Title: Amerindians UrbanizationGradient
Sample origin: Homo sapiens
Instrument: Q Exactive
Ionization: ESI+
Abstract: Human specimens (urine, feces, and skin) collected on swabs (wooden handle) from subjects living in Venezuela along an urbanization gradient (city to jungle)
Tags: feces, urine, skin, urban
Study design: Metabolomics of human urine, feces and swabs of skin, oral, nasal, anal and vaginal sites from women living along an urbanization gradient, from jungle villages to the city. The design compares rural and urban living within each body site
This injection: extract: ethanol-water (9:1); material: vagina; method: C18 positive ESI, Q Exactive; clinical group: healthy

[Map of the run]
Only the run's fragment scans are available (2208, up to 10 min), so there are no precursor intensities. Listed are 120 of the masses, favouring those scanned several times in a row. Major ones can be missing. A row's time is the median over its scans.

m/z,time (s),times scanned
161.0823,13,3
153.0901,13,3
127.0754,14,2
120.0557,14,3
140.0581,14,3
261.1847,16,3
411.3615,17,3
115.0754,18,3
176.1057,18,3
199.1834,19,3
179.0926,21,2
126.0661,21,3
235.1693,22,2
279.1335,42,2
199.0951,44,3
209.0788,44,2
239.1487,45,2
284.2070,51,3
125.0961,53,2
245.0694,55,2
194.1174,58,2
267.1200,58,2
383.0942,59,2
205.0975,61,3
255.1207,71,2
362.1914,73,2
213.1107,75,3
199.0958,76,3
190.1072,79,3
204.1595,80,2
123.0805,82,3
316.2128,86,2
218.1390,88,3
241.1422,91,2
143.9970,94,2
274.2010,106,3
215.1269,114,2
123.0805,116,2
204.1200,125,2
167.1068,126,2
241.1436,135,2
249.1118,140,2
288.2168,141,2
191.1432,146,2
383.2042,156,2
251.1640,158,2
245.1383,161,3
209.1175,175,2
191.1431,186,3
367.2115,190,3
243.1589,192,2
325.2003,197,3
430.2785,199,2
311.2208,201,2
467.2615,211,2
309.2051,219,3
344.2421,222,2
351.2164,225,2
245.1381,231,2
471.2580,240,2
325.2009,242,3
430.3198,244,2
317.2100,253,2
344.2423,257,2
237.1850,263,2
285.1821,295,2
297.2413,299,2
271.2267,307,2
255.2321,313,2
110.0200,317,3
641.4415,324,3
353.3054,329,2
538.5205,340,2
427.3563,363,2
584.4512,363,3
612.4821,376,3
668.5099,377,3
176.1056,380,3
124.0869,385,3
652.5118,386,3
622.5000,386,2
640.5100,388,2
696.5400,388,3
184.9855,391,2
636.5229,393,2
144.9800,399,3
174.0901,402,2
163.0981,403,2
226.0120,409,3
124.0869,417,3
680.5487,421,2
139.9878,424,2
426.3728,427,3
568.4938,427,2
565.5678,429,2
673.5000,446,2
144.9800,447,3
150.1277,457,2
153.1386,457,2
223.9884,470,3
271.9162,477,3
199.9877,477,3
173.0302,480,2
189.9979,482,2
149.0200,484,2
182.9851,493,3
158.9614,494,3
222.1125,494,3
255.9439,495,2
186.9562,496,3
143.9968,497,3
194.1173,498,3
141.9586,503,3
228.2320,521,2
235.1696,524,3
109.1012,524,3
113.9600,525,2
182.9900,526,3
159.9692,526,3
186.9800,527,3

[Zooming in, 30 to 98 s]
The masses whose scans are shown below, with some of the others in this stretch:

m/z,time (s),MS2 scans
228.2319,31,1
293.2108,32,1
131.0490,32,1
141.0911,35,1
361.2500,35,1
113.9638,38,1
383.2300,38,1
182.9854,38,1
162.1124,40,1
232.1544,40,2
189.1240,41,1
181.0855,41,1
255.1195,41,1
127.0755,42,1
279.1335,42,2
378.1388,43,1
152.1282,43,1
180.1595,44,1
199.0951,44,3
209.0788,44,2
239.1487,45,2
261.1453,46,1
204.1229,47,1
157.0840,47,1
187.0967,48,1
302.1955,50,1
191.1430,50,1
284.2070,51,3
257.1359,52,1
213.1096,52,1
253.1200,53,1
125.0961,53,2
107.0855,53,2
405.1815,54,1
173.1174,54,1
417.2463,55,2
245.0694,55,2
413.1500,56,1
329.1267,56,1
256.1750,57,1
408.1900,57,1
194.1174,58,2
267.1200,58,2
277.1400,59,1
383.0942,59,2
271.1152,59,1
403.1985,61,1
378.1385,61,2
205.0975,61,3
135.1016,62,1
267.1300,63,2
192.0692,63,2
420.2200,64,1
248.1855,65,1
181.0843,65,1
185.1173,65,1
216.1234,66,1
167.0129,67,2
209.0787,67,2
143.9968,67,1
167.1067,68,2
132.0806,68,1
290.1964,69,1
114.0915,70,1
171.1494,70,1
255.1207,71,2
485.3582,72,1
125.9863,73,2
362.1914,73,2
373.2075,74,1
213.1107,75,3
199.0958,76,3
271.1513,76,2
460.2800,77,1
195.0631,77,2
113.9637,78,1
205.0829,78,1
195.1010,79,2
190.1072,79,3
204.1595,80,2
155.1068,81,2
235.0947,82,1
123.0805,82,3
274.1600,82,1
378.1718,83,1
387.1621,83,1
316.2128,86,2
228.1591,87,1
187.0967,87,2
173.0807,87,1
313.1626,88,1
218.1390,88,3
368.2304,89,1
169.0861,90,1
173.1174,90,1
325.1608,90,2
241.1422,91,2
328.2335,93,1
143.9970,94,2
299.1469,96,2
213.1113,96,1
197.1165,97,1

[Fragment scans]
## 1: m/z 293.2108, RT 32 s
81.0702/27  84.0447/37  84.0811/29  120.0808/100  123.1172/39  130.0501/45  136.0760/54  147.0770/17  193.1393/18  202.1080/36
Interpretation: By mass alone: 123.1172 C9H15+, 84.0811 C5H10N+, 84.0447 C4H6NO+, 81.0702 C6H9+.

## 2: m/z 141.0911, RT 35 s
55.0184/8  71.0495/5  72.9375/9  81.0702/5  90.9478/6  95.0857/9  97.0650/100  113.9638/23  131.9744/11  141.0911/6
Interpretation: Ion formula C8H13O2+; adduct and structure open.
Peak formulas, by exact mass:
141.0911 = precursor
97.0650 = C6H9O+ (C2H4O lost)
95.0857 = C7H11+ (CH2O2 lost)
81.0702 = C6H9+ (C2H4O2 lost)
71.0495 = C4H7O+ (C4H6O lost)
55.0184 = C3H3O+ (C5H10O lost)

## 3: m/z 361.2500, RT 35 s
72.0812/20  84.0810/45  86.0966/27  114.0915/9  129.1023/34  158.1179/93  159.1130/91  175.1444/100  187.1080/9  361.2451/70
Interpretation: Tentative formulas, best first: C21H33N2O3+ 0.18. By mass alone: 86.0966 C5H12N+, 84.0810 C5H10N+, 72.0812 C4H10N+.

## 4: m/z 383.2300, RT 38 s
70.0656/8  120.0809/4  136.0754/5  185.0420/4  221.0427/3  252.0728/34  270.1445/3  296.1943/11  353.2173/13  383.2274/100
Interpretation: By mass alone: 120.0809 C8H10N+, 70.0656 C4H8N+.

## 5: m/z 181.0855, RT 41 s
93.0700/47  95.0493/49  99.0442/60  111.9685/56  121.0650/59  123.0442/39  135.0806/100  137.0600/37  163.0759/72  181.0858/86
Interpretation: Precursor ion composition C10H13O3+; no structure assigned.
Peak formulas, by exact mass:
181.0858 = precursor
163.0759 = C10H11O2+ (H2O lost)
137.0600 = C8H9O2+ (C2H4O lost)
135.0806 = C9H11O+ (CH2O2 lost)
123.0442 = C7H7O2+ (C3H6O lost)
121.0650 = C8H9O+ (C2H4O2 lost)
99.0442 = C5H7O2+ (C5H6O lost)
95.0493 = C6H7O+ (C4H6O2 lost)
93.0700 = C7H9+ (C3H4O3 lost)

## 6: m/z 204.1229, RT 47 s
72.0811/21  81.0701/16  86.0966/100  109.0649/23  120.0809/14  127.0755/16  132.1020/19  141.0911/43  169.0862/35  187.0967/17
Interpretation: Best ion formula, uncertain: C9H18NO4+.
Peak formulas, by exact mass:
187.0967 = C9H15O4+ (NH3 lost)
169.0862 = C9H13O3+ (H2O + NH3 lost)
141.0911 = C8H13O2+ (CH5NO2 lost)
127.0755 = C7H11O2+ (C2H7NO2 lost)
109.0649 = C7H9O+
81.0701 = C6H9+

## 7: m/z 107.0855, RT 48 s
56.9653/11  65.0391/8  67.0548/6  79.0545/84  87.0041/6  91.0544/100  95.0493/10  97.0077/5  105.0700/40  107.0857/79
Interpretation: Ion formula C8H11+; adduct and structure open.
Peak formulas, by exact mass:
107.0857 = precursor
91.0544 = C7H7+ (CH4 lost)
79.0545 = C6H7+ (C2H4 lost)
67.0548 = C5H7+ (C3H4 lost)
65.0391 = C5H5+ (C3H6 lost)

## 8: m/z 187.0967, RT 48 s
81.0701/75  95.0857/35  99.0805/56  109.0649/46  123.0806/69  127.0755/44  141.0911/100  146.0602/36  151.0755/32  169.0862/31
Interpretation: Ion formula C9H15O4+; adduct and structure open.
Peak formulas, by exact mass:
169.0862 = C9H13O3+ (H2O lost)
151.0755 = C9H11O2+ (2 H2O lost)
141.0911 = C8H13O2+ (CH2O2 lost)
127.0755 = C7H11O2+ (C2H4O2 lost)
109.0649 = C7H9O+ (C2H6O3 lost)
99.0805 = C6H11O+ (C3H4O3 lost)
95.0857 = C7H11+ (C2H4O4 lost)
81.0701 = C6H9+

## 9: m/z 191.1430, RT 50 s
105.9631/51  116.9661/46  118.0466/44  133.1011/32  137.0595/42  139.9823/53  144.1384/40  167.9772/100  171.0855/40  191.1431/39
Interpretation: Ion formula C13H19O+; adduct and structure open. A better scan would help confirm this. Much of the strong signal is not assigned to this ion.

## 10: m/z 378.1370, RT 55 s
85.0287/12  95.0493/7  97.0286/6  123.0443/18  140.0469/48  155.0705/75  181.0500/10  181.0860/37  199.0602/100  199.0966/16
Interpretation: Glucosyringic acid, COc1cc(C(=O)O)cc(OC)c1OC1OC(CO)C(O)C(O)C1O or a close isomer (C15H20O10, [M+NH4]+). Class: Tannins.
Candidates for C15H20O10 [M+NH4]+, with the chance of each:
35% Glucosyringic acid, COc1cc(C(=O)O)cc(OC)c1OC1OC(CO)C(O)C(O)C1O
18% Benzoic acid + 1O, 2MeO, O-Hex, COc1cc(C(=O)OC2OC(CO)C(O)C(O)C2O)cc(OC)c1O
47% other
Peak formulas, by exact mass:
199.0966 = C10H15O4+
199.0602 = C9H11O5+
181.0860 = C10H13O3+
181.0500 = C9H9O4+
155.0705 = C8H11O3+
140.0469 = C7H8O3+•
123.0443 = C7H7O2+
97.0286 = C5H5O2+
95.0493 = C6H7O+
85.0287 = C4H5O2+

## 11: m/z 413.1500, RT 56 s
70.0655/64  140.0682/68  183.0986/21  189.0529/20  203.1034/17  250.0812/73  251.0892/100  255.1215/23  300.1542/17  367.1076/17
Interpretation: Neutral losses: C2H6O to 367.1076. By mass alone: 70.0655 C4H8N+.

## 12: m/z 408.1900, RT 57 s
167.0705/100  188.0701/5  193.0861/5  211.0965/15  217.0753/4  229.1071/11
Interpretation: [M+NH4]+ of C17H26O10; a weak lead is COc1cc(CC(O)CO)cc(OC)c1OC1OC(CO)C(O)C(O)C1O or something close to it.
Peak formulas, by exact mass:
229.1071 = C11H17O5+
211.0965 = C11H15O4+
193.0861 = C11H13O3+
188.0701 = C11H10NO2+
167.0705 = C9H11O3+

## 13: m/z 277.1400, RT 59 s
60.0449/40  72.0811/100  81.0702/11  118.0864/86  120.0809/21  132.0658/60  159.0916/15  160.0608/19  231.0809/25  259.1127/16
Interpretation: Ion C11H21N2O6+, likely [M+H]+ of C11H20N2O6; structure open.
Peak formulas, by exact mass:
160.0608 = C6H10NO4+
159.0916 = C10H11N2+
132.0658 = C5H10NO3+
120.0809 = C8H10N+
118.0864 = C5H12NO2+
81.0702 = C6H9+
72.0811 = C4H10N+
60.0449 = C2H6NO+

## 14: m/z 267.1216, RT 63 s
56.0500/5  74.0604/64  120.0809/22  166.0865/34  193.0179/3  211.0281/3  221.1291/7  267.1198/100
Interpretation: By mass alone: 120.0809 C8H10N+, 74.0604 C3H8NO+, 56.0500 C3H6N+.

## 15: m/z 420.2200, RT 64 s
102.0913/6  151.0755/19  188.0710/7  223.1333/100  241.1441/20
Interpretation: Ion C19H34NO9+, likely [M+NH4]+ of C19H30O9; structure open.
Peak formulas, by exact mass:
241.1441 = C13H21O4+
223.1333 = C13H19O3+
188.0710 = C11H10NO2+
151.0755 = C9H11O2+

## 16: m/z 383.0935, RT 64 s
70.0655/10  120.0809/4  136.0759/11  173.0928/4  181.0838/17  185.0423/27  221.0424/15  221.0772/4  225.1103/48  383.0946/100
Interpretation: Appears at about the same time as scan 10, and together they fit one molecule, C15H20O10, as [M+NH4]+ there and [M+Na]+ here. From this scan alone: Neutral losses: C6H10O5 to 221.0424. By mass alone: 120.0809 C8H10N+, 70.0655 C4H8N+.

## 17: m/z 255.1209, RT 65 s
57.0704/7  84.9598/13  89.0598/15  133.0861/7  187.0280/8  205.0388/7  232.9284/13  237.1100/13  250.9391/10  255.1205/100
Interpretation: Best ion formula, uncertain: C11H20NaO5+.
Peak formulas, by exact mass:
255.1205 = precursor
237.1100 = C11H18NaO4+ (H2O lost)
89.0598 = C4H9O2+
57.0704 = C4H9+

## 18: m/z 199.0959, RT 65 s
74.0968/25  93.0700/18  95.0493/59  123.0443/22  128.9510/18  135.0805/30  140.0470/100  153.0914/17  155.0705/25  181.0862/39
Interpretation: Ion formula C10H15O4+; adduct and structure open. A better scan would help confirm this.
Peak formulas, by exact mass:
181.0862 = C10H13O3+ (H2O lost)
155.0705 = C8H11O3+ (C2H4O lost)
153.0914 = C9H13O2+ (CH2O2 lost)
140.0470 = C7H8O3+•
135.0805 = C9H11O+ (CH2O2 + H2O lost)
123.0443 = C7H7O2+ (C3H8O2 lost)
95.0493 = C6H7O+
93.0700 = C7H9+

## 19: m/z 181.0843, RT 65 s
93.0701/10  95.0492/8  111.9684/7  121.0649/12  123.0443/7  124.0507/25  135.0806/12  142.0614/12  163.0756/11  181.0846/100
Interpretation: By mass alone: 93.0701 C7H9+.

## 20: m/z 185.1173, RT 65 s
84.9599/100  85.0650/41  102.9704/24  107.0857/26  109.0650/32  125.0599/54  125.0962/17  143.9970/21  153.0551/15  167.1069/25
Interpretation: Ion C10H17O3+, likely [M+H]+ of C10H16O3; structure open.
Peak formulas, by exact mass:
167.1069 = C10H15O2+ (H2O lost)
125.0599 = C7H9O2+ (C3H8O lost)
109.0650 = C7H9O+ (C3H8O2 lost)
107.0857 = C8H11+ (C2H6O3 lost)
85.0650 = C5H9O+

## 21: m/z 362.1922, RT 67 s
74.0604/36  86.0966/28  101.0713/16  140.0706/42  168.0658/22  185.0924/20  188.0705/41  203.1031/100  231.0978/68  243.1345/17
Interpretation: Ion C15H28N3O7+, likely [M+H]+ of C15H27N3O7; structure open. Class: Polypeptides.
Candidates for C15H27N3O7 [M+H]+, with the chance of each:
25% Thr-Glu-Leu, CC(C)CC(NC(=O)C(CCC(=O)O)NC(=O)C(N)C(C)O)C(=O)O
9% Thr-Glu-Ile, CCC(C)C(NC(=O)C(CCC(=O)O)NC(=O)C(N)C(C)O)C(=O)O
66% other
Peak formulas, by exact mass:
243.1345 = C11H19N2O4+
231.0978 = C9H15N2O5+
203.1031 = C8H15N2O4+
188.0705 = C11H10NO2+
185.0924 = C8H13N2O3+
168.0658 = C8H10NO3+
140.0706 = C7H10NO2+
101.0713 = C4H9N2O+
86.0966 = C5H12N+
74.0604 = C3H8NO+

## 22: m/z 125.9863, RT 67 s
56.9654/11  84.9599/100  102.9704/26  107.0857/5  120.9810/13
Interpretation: Likely calcium adduct ion: CaC3H4NO2+.

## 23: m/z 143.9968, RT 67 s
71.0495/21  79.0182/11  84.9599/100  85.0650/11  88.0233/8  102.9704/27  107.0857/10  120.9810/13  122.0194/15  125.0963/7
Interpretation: Likely calcium adduct ion: CaC3H6NO3+.

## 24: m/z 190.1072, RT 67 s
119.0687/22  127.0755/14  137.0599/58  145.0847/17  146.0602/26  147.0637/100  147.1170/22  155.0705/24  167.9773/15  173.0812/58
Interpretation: Ion C8H16NO4+, likely [M+NH4]+ of C8H12O4; structure open.

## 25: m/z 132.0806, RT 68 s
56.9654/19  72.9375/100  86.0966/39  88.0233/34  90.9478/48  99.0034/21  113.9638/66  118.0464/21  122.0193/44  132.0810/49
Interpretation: Best ion formula, uncertain: C9H10N+. Much of the strong signal is not assigned to this ion.

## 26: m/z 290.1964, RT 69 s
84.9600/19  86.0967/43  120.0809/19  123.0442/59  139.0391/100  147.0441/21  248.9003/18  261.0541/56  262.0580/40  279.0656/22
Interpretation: By mass alone: 86.0967 C5H12N+.

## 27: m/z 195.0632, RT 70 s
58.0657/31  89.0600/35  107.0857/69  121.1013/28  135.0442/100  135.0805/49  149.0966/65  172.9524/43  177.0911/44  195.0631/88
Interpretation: Comes out with scan 24, and together they fit one molecule, C8H12O4, as [M+NH4]+ there and [M+Na]+ here. Going by this scan only: By mass alone: 89.0600 C4H9O2+, 58.0657 C3H8N+.

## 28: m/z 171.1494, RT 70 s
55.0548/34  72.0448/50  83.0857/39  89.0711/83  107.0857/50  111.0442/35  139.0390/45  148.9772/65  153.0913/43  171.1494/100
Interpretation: Best ion formula, uncertain: C9H19N2O+.
Peak formulas, by exact mass:
171.1494 = precursor
107.0857 = C8H11+
89.0711 = C3H9N2O+ (C6H10 lost)
83.0857 = C6H11+ (C3H8N2O lost)
72.0448 = C3H6NO+ (C6H13N lost)
55.0548 = C4H7+

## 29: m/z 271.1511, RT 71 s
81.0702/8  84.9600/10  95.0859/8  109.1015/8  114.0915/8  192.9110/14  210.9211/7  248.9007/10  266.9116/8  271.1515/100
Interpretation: By mass alone: 109.1015 C8H13+, 95.0859 C7H11+, 81.0702 C6H9+.

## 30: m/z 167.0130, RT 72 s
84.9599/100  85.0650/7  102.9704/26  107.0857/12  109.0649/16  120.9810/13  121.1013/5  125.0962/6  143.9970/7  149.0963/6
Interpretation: Reads as inorganic or metal-containing ion.

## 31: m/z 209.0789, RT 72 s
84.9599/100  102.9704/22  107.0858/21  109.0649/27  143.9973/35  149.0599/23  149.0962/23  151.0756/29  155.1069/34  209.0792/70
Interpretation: Ion formula C9H14NaO4+; adduct and structure open. This ion alone may not settle the call.

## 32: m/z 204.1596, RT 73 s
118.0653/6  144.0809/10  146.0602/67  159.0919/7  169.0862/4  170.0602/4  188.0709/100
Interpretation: Ion formula C10H22NO3+; adduct and structure open. A better scan would help confirm this. Much of the strong signal is not assigned to this ion.

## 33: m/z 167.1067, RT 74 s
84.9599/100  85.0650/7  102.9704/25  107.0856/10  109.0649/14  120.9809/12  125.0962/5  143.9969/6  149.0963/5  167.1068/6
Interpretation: Appears at about the same time as scan 20, and the two masses fit one molecule, C10H16O3, as [M+H]+ there and [M+H-H2O]+ here. The ion is then C10H15O2+.

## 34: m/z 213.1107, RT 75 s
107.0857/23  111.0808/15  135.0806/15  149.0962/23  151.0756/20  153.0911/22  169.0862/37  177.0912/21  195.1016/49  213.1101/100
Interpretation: By mass alone: 107.0857 C8H11+.

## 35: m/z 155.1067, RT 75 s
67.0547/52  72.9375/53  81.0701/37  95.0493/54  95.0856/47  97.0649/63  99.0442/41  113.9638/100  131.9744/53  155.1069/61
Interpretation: Ion C9H15O2+, likely [M+H]+ of C9H14O2; structure open.
Peak formulas, by exact mass:
155.1069 = precursor
99.0442 = C5H7O2+ (C4H8 lost)
97.0649 = C6H9O+ (C3H6O lost)
95.0856 = C7H11+ (C2H4O2 lost)
95.0493 = C6H7O+ (C3H8O lost)
81.0701 = C6H9+ (C3H6O2 lost)
67.0547 = C5H7+ (C4H8O2 lost)

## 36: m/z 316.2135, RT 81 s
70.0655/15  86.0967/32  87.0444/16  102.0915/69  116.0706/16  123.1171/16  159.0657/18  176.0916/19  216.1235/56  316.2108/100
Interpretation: Ion C16H30NO5+, likely [M+H]+ of C16H29NO5; structure open. A better scan would help confirm this.
Candidates for C16H29NO5 [M+H]+, with the chance of each:
40% COC(=O)CCC(=O)OCCN1C(C)(C)CC(O)CC1(C)C
5% C=C(CC(=O)OC)OOCCN1C(C)(C)CC(O)CC1(C)C
3% COC(=O)CCC(=O)OCCN1C(C)(C)CCC(O)C1(C)C
52% other
Peak formulas, by exact mass:
316.2108 = precursor
216.1235 = C10H18NO4+
176.0916 = C7H14NO4+
159.0657 = C7H11O4+
123.1171 = C9H15+
116.0706 = C5H10NO2+
102.0915 = C5H12NO+
87.0444 = C4H7O2+
86.0967 = C5H12N+
70.0655 = C4H8N+

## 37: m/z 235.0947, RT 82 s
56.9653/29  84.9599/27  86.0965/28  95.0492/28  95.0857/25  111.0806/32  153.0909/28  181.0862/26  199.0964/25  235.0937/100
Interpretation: By mass alone: 95.0857 C7H11+, 86.0965 C5H12N+.

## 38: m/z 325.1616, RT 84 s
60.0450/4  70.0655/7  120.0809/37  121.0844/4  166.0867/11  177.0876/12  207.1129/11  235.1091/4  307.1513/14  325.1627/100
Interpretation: Tentative formulas, best first: C12H25N2O8+ 0.46. Neutral losses: H2O to 307.1513. By mass alone: 120.0809 C8H10N+, 70.0655 C4H8N+, 60.0450 C2H6NO+.

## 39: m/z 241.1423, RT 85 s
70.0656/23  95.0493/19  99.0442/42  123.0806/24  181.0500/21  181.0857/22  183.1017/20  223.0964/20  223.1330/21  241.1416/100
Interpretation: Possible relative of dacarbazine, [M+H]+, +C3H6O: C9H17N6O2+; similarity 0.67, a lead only. Neutral losses: H2O to 223.1330. By mass alone: 70.0656 C4H8N+.

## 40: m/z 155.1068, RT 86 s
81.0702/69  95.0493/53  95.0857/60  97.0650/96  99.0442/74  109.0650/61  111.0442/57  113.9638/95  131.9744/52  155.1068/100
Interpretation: Ion C9H15O2+, likely [M+H]+ of C9H14O2; structure open.
Peak formulas, by exact mass:
155.1068 = precursor
111.0442 = C6H7O2+ (C3H8 lost)
109.0650 = C7H9O+ (C2H6O lost)
99.0442 = C5H7O2+ (C4H8 lost)
97.0650 = C6H9O+ (C3H6O lost)
95.0857 = C7H11+ (C2H4O2 lost)
95.0493 = C6H7O+ (C3H8O lost)
81.0702 = C6H9+ (C3H6O2 lost)

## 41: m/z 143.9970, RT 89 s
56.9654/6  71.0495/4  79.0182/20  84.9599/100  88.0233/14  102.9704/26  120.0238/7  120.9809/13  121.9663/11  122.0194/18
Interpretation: Reads as inorganic or metal-containing ion. A better scan would help confirm this.

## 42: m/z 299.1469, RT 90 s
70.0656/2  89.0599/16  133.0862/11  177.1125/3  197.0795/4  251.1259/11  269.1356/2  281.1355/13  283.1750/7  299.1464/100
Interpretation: Neutral losses: H2O to 281.1355, CH2O to 269.1356. By mass alone: 89.0599 C4H9O2+, 70.0656 C4H8N+.

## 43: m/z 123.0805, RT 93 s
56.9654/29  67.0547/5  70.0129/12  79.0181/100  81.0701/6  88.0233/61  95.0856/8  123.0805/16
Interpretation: Ion C8H11O+, likely [M+H]+ of C8H10O; structure open.

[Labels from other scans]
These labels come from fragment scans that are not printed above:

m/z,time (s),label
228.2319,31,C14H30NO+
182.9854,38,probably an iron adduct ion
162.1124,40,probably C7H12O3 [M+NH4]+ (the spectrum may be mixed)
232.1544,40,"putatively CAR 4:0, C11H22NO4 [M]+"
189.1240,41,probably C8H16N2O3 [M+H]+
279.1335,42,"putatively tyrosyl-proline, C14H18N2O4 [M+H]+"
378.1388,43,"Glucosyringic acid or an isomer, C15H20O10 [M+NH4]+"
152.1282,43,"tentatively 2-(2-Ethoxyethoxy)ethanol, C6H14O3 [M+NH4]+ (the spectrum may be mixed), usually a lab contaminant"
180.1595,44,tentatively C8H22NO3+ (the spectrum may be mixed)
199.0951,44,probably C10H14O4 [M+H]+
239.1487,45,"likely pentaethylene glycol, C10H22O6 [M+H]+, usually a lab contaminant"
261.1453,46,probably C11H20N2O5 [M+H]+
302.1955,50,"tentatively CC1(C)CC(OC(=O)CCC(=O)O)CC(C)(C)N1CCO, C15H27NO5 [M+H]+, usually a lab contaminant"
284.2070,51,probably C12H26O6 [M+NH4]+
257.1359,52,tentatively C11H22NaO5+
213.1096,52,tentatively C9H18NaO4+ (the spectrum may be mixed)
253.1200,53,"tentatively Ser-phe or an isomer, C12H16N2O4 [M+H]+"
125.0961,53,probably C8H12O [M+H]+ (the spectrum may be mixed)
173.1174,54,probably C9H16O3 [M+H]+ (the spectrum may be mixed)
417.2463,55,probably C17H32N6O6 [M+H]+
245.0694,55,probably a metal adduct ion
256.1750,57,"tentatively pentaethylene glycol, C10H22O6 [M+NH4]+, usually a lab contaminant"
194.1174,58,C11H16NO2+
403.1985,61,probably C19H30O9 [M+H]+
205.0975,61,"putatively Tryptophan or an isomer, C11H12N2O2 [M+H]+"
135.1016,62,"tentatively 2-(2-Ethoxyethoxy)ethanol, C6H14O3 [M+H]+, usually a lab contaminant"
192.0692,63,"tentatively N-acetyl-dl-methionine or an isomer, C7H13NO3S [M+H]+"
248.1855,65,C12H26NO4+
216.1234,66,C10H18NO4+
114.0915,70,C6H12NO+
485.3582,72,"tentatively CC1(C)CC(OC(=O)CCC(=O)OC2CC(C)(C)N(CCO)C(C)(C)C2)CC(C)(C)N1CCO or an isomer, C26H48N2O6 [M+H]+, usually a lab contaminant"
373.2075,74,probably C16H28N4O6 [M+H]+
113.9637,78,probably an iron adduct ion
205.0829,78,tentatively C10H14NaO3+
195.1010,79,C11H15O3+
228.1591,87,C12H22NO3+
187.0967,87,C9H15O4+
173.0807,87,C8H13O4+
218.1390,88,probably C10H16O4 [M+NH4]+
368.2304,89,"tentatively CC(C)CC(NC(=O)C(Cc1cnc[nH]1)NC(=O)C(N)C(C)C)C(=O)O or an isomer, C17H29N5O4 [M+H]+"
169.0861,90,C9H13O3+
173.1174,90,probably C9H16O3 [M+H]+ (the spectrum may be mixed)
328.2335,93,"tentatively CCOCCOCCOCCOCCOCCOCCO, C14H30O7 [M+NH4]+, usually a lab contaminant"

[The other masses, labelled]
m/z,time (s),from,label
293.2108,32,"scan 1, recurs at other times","no label (perhaps background, or a peak's tail)"
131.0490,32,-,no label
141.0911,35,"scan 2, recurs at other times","C8H13O2+ (perhaps background, or a peak's tail)"
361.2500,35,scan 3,no label
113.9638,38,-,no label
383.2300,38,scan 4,no label
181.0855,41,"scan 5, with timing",probably [M+H-H2O]+ of the molecule that gives 199.0951 (C10H14O4)
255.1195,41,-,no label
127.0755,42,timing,probably [M+H-H2O]+ of the molecule that gives 162.1124 (C7H12O3)
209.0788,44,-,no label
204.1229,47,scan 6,tentatively C9H18NO4+
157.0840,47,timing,"probably [M+Na]+ of the molecule that gives 152.1282 (tentatively 2-(2-Ethoxyethoxy)ethanol), usually a lab contaminant"
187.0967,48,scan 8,C9H15O4+
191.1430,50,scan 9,probably C13H19O+ (the spectrum may be mixed)
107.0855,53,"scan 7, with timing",probably [M+H-H2O]+ of the molecule that gives 125.0961 (C8H12O)
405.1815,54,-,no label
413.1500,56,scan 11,no label
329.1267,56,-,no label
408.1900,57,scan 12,"tentatively COc1cc(CC(O)CO)cc(OC)c1OC1OC(CO)C(O)C(O)C1O or an isomer, C17H26O10 [M+NH4]+"
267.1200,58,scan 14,no label
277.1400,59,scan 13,probably C11H20N2O6 [M+H]+
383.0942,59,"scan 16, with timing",probably [M+Na]+ of the molecule that gives 378.1385 (Glucosyringic acid or an isomer)
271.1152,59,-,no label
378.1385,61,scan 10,"Glucosyringic acid or an isomer, C15H20O10 [M+NH4]+"
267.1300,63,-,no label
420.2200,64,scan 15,probably C19H30O9 [M+NH4]+
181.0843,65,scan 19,no label
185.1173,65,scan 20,probably C10H16O3 [M+H]+
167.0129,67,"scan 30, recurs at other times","probably an inorganic or metal-containing ion (perhaps background, or a peak's tail)"
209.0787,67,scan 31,probably C9H14NaO4+
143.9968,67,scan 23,probably a calcium adduct ion
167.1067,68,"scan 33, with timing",probably [M+H-H2O]+ of the molecule that gives 185.1173 (C10H16O3)
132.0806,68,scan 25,tentatively C9H10N+ (the spectrum may be mixed)
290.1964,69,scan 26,no label
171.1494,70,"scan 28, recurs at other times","tentatively C9H19N2O+ (perhaps background, or a peak's tail)"
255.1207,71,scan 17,tentatively C11H20NaO5+
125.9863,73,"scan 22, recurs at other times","probably a calcium adduct ion (perhaps background, or a peak's tail)"
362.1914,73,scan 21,probably C15H27N3O7 [M+H]+
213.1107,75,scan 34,no label
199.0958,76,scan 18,probably C10H15O4+
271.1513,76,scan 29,no label
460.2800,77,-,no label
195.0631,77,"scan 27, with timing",probably [M+Na]+ of the molecule that gives 190.1072 (C8H12O4)
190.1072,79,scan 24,probably C8H12O4 [M+NH4]+
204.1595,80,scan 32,probably C10H22NO3+ (the spectrum may be mixed)
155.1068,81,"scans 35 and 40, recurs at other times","probably C9H14O2 [M+H]+ (perhaps background, or a peak's tail)"
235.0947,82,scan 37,no label
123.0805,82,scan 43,probably C8H10O [M+H]+
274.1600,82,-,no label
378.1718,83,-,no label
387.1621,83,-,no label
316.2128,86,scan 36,probably C16H29NO5 [M+H]+
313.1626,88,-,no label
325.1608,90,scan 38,no label
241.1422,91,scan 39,no label
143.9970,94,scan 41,probably an inorganic or metal-containing ion
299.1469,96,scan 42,no label
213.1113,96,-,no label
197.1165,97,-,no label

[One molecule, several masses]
- At 40 s, 2 masses probably come from one molecule, C7H12O3: 162.1124 [M+NH4]+ and 127.0755 [M+H-H2O]+.
- At 43 s, 2 masses probably come from one molecule, tentatively 2-(2-Ethoxyethoxy)ethanol (C6H14O3), usually a lab contaminant: 152.1282 [M+NH4]+ and 157.0840 [M+Na]+.
- At 44 s, 2 masses probably come from one molecule, C10H14O4: 199.0951 [M+H]+ and 181.0855 [M+H-H2O]+.
- At 53 s, 2 masses probably come from one molecule, C8H12O: 125.0961 [M+H]+ and 107.0855 [M+H-H2O]+.
- At 61 s, 2 masses probably come from one molecule, Glucosyringic acid or an isomer (C15H20O10): 378.1385 [M+NH4]+ and 383.0942 [M+Na]+.
- At 65 s, 2 masses probably come from one molecule, C10H16O3: 185.1173 [M+H]+ and 167.1067 [M+H-H2O]+.
- At 79 s, 2 masses probably come from one molecule, C8H12O4: 190.1072 [M+NH4]+ and 195.0631 [M+Na]+.